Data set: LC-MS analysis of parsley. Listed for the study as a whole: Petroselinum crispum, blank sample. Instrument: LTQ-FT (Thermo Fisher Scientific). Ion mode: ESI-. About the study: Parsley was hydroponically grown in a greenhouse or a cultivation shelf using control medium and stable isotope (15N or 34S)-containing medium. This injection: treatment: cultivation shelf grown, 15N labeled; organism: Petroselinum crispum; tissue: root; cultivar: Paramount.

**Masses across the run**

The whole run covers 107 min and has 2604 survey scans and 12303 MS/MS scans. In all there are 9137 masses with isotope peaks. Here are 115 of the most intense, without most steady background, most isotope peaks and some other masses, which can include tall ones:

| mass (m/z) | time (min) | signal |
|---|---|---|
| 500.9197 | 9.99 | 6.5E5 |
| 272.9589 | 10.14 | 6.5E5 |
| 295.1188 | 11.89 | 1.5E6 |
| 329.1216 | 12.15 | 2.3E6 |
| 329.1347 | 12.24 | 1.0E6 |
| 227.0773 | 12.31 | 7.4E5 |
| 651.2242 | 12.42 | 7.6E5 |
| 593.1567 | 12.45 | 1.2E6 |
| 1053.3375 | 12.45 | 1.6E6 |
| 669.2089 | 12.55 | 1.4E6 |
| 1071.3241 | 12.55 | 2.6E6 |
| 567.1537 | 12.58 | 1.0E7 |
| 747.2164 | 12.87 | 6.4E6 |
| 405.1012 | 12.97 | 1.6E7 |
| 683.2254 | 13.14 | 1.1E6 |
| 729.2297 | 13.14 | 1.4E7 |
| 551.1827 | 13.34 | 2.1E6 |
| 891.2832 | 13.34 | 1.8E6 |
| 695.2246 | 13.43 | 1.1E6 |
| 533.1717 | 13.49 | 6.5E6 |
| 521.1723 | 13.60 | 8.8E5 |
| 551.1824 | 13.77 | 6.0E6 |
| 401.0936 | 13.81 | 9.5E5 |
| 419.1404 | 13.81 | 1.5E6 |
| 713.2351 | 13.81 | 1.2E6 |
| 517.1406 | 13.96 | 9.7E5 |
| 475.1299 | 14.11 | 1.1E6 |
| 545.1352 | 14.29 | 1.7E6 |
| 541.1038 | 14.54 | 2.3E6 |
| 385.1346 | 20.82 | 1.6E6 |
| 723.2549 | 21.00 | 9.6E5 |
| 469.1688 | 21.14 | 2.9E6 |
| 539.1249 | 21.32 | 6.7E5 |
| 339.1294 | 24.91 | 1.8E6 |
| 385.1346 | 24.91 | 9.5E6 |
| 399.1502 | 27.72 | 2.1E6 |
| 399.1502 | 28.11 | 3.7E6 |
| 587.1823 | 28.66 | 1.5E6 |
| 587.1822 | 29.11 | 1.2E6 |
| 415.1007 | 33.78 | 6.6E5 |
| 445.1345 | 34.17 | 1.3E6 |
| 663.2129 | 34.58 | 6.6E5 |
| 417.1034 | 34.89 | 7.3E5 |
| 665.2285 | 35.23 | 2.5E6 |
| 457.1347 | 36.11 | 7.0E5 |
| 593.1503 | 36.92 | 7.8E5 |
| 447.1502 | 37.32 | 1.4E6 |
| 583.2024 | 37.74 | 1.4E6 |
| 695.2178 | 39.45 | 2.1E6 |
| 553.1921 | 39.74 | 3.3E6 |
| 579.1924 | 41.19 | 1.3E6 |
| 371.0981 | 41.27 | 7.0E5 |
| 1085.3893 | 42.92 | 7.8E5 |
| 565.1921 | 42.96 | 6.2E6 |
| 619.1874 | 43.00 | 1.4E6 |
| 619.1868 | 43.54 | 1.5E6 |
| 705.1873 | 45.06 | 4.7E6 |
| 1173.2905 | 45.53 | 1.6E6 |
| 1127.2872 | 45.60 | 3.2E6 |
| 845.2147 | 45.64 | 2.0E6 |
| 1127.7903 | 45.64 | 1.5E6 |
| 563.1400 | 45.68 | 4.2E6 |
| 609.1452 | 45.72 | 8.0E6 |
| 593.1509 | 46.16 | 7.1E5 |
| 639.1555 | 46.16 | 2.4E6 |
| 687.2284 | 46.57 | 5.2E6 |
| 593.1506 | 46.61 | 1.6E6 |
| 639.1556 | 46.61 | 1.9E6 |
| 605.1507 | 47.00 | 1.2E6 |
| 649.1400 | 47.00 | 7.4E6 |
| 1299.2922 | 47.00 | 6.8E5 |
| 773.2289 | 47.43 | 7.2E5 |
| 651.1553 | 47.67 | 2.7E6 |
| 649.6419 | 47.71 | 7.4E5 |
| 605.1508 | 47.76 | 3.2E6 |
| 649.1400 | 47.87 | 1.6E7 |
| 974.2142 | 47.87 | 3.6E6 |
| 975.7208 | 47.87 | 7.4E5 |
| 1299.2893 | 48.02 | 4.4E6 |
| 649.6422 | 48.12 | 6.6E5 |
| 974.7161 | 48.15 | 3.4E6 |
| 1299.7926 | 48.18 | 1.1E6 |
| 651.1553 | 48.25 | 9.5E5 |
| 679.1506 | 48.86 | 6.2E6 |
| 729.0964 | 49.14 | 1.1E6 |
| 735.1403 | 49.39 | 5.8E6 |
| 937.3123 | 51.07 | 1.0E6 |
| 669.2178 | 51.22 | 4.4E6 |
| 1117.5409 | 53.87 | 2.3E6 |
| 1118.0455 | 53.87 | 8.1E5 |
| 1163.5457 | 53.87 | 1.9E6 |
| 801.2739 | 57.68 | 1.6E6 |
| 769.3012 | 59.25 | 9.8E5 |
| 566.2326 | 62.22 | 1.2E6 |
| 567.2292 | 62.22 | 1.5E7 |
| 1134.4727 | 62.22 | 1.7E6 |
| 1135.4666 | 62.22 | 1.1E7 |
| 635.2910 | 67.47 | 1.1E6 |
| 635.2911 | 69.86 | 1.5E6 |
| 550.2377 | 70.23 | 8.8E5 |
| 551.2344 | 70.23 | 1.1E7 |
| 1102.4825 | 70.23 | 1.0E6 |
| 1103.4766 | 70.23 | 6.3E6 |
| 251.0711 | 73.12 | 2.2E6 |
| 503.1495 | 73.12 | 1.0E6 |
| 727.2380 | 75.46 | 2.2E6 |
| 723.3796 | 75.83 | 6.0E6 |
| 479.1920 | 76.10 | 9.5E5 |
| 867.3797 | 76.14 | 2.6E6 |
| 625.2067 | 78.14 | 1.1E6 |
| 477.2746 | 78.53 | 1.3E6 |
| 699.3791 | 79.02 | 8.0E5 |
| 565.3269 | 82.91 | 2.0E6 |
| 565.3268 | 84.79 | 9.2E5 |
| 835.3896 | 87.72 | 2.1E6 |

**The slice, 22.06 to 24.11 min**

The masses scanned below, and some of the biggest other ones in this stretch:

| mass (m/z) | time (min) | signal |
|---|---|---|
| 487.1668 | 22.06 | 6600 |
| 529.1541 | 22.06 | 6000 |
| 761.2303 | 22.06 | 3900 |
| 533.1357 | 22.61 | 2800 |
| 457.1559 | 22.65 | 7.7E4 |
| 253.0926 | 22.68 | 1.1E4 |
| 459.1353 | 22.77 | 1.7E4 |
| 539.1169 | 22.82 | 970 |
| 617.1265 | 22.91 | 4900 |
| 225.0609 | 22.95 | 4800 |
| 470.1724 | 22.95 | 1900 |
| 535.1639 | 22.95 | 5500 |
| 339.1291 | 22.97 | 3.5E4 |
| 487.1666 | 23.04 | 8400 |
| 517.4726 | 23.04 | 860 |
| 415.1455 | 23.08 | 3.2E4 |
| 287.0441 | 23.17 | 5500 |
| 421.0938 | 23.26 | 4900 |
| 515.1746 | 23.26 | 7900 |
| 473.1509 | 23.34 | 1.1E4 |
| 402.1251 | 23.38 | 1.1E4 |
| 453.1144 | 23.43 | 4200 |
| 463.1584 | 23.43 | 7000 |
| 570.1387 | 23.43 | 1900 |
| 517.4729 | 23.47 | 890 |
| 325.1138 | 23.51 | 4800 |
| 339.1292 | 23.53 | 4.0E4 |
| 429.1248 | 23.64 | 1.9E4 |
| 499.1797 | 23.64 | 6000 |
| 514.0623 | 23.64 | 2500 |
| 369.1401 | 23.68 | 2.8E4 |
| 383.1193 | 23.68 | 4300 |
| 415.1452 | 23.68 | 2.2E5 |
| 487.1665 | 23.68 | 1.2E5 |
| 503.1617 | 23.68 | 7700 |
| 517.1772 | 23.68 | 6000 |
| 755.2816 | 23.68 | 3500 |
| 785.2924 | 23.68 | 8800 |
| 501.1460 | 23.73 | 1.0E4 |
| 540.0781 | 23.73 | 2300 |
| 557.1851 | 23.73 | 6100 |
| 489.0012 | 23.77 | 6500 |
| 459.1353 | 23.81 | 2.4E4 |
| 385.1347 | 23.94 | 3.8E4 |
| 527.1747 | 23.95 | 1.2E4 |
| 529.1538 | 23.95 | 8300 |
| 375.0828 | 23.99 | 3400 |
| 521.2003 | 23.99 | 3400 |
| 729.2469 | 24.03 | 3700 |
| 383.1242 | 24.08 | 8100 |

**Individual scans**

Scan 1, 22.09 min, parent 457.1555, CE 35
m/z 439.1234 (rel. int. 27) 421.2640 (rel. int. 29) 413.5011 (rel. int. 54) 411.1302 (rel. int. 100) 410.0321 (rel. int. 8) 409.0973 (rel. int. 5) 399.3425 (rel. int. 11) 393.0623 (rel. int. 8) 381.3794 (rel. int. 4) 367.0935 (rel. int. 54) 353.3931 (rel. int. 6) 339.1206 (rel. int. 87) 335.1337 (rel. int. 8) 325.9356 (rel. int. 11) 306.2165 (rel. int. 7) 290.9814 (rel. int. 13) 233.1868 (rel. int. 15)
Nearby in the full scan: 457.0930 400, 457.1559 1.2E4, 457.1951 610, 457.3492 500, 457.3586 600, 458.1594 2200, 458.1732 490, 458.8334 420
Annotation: Tentative formulas, best first: C23H26FN4OS2-, score 0.10.

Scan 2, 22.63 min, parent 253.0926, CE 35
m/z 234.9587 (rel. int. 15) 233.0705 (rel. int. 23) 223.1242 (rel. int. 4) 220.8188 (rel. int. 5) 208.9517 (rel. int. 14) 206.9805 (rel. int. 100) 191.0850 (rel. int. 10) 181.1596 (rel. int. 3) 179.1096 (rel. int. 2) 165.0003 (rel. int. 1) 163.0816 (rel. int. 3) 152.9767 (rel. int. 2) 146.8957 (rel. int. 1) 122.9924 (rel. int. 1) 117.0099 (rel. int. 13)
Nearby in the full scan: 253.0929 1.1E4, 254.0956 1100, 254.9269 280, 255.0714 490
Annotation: Ion formula probably C9H17O8-. This scan alone may not settle the call. Much of the strong signal is not assigned to this ion.

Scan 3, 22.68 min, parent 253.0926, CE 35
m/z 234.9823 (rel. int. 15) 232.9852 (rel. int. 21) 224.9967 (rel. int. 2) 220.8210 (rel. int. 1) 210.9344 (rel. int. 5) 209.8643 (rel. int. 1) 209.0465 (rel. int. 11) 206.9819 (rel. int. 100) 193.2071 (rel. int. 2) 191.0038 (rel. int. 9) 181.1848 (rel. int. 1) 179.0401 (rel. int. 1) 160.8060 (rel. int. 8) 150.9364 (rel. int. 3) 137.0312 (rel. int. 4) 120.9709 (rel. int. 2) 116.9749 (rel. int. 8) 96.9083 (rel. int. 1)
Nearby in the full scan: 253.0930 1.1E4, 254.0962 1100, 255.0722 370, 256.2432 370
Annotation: Ion formula probably C9H17O8-. This scan alone may not settle the call. Much of the strong signal is not assigned to this ion.

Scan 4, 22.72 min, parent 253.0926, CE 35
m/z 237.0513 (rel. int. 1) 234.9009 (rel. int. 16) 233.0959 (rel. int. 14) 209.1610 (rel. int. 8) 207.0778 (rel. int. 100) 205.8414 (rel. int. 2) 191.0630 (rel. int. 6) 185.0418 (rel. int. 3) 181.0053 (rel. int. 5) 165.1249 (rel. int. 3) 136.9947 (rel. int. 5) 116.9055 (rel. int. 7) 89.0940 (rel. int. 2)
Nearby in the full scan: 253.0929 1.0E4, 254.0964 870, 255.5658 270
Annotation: Ion formula probably C9H17O8-. This scan alone may not settle the call. Much of the strong signal is not assigned to this ion.

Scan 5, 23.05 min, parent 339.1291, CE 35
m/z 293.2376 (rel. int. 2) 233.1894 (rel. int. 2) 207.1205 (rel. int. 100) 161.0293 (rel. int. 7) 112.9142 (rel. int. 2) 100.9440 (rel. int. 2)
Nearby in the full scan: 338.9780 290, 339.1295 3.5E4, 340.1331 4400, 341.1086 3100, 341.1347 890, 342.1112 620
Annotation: Ion formula probably C13H23O10-. This scan alone may not settle the call. Much of the strong signal is not assigned to this ion.

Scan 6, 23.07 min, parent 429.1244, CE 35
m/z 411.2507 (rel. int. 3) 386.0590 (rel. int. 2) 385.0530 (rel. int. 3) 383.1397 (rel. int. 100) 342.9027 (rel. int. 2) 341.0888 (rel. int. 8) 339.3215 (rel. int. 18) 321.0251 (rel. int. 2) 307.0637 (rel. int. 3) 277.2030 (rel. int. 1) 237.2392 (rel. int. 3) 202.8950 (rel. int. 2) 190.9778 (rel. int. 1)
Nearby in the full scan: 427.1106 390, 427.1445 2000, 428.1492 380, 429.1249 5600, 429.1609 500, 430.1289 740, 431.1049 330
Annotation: Tentative formulas, best first: C16H29O9S2-, score 0.13.

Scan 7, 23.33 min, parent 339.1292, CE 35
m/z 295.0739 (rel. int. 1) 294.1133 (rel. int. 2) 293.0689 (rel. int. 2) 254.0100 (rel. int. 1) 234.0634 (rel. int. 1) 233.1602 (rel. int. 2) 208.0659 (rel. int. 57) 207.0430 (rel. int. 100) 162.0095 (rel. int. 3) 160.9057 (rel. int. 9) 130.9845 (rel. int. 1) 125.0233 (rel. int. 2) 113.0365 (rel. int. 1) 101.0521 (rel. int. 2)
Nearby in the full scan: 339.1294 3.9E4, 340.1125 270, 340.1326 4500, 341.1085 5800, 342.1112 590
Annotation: Ion formula probably C13H23O10-. This scan alone may not settle the call. Much of the strong signal is not assigned to this ion.

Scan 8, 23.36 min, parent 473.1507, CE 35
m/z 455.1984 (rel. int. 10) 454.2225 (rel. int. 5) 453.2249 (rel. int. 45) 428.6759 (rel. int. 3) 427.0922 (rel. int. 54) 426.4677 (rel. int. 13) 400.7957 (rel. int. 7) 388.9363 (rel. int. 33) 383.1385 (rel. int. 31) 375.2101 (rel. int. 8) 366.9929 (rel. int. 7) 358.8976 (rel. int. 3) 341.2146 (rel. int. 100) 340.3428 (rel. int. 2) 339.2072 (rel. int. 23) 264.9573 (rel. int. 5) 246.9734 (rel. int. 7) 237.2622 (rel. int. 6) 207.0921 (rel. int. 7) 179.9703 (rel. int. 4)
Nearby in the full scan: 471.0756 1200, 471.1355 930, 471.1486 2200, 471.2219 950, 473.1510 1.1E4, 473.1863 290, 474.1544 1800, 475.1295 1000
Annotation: Ion formula probably C17H29O15-. Much of the strong signal is not assigned to this ion.

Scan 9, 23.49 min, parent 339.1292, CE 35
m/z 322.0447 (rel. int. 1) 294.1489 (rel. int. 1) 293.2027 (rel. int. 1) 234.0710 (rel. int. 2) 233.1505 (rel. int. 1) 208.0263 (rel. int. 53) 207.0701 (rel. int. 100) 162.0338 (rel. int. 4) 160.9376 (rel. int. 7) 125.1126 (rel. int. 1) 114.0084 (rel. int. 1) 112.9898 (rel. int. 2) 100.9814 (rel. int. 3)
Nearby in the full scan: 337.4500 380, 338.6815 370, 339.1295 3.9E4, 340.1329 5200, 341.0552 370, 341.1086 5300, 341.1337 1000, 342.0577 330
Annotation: Ion formula probably C13H23O10-. This scan alone may not settle the call. Much of the strong signal is not assigned to this ion.

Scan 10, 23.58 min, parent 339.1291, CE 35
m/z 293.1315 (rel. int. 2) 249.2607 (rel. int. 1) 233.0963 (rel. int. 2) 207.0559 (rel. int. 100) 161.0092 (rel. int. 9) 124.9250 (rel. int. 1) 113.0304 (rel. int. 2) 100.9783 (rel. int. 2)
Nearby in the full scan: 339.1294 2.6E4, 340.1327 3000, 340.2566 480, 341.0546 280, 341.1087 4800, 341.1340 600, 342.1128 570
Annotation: Ion formula probably C13H23O10-. This scan alone may not settle the call. Much of the strong signal is not assigned to this ion.

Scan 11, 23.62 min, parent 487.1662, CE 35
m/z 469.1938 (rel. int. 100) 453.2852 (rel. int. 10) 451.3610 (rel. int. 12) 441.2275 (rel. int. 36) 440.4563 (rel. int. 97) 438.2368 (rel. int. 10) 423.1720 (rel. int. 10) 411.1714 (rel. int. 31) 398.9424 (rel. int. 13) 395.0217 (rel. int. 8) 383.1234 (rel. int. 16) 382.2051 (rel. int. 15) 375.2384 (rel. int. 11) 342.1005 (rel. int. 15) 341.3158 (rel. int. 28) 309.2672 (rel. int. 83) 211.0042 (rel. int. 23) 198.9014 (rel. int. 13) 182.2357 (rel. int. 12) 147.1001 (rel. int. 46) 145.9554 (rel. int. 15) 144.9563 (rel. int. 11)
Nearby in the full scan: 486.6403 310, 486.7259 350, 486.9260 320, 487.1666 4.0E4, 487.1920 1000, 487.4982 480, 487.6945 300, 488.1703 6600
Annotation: Ion formula probably C18H31O15-. Much of the strong signal is not assigned to this ion.

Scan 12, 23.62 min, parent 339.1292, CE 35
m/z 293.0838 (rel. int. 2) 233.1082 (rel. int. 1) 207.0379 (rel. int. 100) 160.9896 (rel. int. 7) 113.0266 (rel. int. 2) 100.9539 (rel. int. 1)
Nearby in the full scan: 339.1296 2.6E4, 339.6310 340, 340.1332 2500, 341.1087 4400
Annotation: Ion formula probably C13H23O10-. This scan alone may not settle the call. Much of the strong signal is not assigned to this ion.

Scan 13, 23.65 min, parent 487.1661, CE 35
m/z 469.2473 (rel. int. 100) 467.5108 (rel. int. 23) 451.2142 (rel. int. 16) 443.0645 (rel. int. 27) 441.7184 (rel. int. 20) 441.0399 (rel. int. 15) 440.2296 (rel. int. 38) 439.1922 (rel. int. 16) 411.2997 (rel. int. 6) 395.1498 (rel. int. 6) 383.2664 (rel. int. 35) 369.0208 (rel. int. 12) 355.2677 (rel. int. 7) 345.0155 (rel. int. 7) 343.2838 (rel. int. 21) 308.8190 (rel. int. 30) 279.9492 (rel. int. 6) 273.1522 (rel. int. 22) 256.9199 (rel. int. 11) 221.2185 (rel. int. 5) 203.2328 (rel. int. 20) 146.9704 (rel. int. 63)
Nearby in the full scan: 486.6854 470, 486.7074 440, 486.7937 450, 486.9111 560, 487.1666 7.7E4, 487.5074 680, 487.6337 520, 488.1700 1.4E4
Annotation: Ion formula probably C18H31O15-. This scan alone may not settle the call. Much of the strong signal is not assigned to this ion.

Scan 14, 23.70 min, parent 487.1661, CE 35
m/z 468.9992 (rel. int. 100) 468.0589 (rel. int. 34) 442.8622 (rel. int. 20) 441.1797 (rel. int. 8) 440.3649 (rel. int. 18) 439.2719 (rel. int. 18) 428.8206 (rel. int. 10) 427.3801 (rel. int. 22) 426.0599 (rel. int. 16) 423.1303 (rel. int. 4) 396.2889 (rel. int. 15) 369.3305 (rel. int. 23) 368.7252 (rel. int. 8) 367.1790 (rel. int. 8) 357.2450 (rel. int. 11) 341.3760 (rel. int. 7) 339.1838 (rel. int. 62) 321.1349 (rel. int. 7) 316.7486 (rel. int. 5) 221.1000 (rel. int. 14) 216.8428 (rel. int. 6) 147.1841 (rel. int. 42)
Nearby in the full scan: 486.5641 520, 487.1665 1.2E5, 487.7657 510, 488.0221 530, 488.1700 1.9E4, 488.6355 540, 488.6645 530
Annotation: Ion formula probably C18H31O15-. This scan alone may not settle the call. Much of the strong signal is not assigned to this ion.

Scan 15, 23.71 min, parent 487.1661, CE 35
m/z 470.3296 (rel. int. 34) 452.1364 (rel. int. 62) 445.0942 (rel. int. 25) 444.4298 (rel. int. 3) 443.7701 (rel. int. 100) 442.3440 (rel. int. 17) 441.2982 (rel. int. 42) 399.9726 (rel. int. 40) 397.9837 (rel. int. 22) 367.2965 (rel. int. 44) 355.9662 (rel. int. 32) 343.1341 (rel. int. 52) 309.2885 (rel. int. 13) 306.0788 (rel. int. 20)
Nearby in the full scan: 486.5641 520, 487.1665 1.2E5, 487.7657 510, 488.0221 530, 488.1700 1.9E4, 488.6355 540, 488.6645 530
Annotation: Ion formula probably C18H31O15-. This scan alone may not settle the call. Much of the strong signal is not assigned to this ion.

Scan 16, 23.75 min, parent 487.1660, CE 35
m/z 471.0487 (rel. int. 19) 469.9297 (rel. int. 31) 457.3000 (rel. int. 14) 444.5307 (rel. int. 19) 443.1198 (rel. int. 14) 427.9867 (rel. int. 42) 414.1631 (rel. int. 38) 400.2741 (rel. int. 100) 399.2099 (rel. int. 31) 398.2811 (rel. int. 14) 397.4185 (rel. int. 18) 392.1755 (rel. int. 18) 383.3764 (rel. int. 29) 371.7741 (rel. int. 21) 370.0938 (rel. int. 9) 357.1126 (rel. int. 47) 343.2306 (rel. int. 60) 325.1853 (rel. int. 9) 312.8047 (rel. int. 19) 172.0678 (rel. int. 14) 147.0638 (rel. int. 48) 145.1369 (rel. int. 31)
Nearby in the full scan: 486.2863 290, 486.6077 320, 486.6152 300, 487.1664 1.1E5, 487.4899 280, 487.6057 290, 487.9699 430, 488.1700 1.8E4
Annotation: Ion formula probably C18H31O15-. Much of the strong signal is not assigned to this ion.

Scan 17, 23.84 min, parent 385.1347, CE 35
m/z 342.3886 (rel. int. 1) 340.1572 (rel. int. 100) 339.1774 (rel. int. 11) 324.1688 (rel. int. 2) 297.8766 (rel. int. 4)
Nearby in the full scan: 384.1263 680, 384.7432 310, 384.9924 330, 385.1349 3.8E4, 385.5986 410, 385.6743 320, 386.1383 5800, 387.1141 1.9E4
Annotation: Ion formula probably C14H25O12-. This ion alone may not settle the call. Much of the strong signal is not assigned to this ion.

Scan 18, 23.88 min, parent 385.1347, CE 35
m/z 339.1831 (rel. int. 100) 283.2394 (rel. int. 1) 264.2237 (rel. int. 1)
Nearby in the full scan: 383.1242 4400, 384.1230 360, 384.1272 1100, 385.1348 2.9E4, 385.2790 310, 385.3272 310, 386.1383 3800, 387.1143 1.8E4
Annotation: Ion formula probably C14H25O12-. This ion alone may not settle the call. Much of the strong signal is not assigned to this ion.

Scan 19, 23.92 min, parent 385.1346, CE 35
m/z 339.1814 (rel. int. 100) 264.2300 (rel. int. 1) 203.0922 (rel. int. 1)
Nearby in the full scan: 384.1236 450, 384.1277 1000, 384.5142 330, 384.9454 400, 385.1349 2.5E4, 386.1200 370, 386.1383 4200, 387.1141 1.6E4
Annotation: Ion formula probably C14H25O12-. This ion alone may not settle the call. Much of the strong signal is not assigned to this ion.

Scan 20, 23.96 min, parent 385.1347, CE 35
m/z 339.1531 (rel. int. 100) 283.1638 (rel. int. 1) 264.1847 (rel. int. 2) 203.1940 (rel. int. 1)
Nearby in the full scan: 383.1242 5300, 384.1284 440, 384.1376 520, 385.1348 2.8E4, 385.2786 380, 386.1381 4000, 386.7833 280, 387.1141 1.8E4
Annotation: Ion formula probably C14H25O12-. This ion alone may not settle the call. Much of the strong signal is not assigned to this ion.

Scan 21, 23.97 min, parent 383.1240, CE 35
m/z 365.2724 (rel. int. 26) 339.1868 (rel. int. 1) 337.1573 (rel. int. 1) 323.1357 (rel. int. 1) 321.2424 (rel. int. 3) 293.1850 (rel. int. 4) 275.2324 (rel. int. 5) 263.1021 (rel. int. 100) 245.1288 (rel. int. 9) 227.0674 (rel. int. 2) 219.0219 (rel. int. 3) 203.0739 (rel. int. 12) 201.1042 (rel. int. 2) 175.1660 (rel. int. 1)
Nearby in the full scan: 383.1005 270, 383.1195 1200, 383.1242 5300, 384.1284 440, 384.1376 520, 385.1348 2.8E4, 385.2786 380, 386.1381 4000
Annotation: Unassigned.

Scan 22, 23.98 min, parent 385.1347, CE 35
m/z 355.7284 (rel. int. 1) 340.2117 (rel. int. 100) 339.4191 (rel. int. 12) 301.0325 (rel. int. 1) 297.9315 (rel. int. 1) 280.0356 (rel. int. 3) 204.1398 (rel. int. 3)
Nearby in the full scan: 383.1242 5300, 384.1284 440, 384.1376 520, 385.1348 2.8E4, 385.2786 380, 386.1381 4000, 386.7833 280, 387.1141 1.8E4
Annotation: Ion formula probably C14H25O12-. This ion alone may not settle the call. Much of the strong signal is not assigned to this ion.

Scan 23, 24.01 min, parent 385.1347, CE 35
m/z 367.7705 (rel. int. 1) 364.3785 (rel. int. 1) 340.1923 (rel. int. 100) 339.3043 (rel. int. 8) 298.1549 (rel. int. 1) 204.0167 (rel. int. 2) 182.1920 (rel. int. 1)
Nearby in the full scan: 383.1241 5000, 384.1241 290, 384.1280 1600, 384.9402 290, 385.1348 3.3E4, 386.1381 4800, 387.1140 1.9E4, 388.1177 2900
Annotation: Ion formula probably C14H25O12-. This ion alone may not settle the call. Much of the strong signal is not assigned to this ion.

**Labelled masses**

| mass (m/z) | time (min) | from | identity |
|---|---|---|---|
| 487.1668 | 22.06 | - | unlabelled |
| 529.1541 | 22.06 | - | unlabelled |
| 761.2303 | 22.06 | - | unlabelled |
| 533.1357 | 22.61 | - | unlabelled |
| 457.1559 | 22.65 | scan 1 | unlabelled |
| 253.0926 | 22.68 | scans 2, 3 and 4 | tentatively C9H17O8- (the spectrum may be mixed) |
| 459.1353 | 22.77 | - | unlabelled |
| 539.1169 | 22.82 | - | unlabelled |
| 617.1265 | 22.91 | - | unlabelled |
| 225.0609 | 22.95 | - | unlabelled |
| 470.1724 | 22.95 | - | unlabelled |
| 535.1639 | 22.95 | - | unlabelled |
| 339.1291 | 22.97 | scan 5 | tentatively C13H23O10- (the spectrum may be mixed) |
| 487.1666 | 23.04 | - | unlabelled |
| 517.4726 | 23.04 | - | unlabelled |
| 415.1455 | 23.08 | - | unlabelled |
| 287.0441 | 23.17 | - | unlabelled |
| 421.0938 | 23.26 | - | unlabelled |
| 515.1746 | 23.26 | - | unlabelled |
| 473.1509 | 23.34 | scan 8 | tentatively C17H29O15- (the spectrum may be mixed) |
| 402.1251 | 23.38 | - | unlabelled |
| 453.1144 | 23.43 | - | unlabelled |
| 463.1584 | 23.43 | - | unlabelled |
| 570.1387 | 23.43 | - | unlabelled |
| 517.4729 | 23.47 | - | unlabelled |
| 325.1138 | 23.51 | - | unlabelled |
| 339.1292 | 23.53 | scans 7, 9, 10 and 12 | tentatively C13H23O10- (the spectrum may be mixed) |
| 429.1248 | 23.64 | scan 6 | unlabelled |
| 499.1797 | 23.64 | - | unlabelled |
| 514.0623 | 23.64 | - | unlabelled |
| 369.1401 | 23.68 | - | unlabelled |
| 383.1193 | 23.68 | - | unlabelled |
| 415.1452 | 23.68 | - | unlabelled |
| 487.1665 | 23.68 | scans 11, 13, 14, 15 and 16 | tentatively C18H31O15- (the spectrum may be mixed) |
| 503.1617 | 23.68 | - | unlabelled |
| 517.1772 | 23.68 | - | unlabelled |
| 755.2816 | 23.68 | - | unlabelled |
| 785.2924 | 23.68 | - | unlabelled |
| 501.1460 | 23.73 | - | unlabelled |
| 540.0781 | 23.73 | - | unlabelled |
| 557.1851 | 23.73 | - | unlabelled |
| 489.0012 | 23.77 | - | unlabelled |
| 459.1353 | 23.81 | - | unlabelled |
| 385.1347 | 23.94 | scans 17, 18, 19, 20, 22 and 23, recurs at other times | tentatively C14H25O12- (the spectrum may be mixed) (perhaps background, or a peak's tail) |
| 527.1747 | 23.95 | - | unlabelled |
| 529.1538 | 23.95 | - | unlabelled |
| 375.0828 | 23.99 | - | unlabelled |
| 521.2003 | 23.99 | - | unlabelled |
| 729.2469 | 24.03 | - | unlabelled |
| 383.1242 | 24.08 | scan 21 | unlabelled |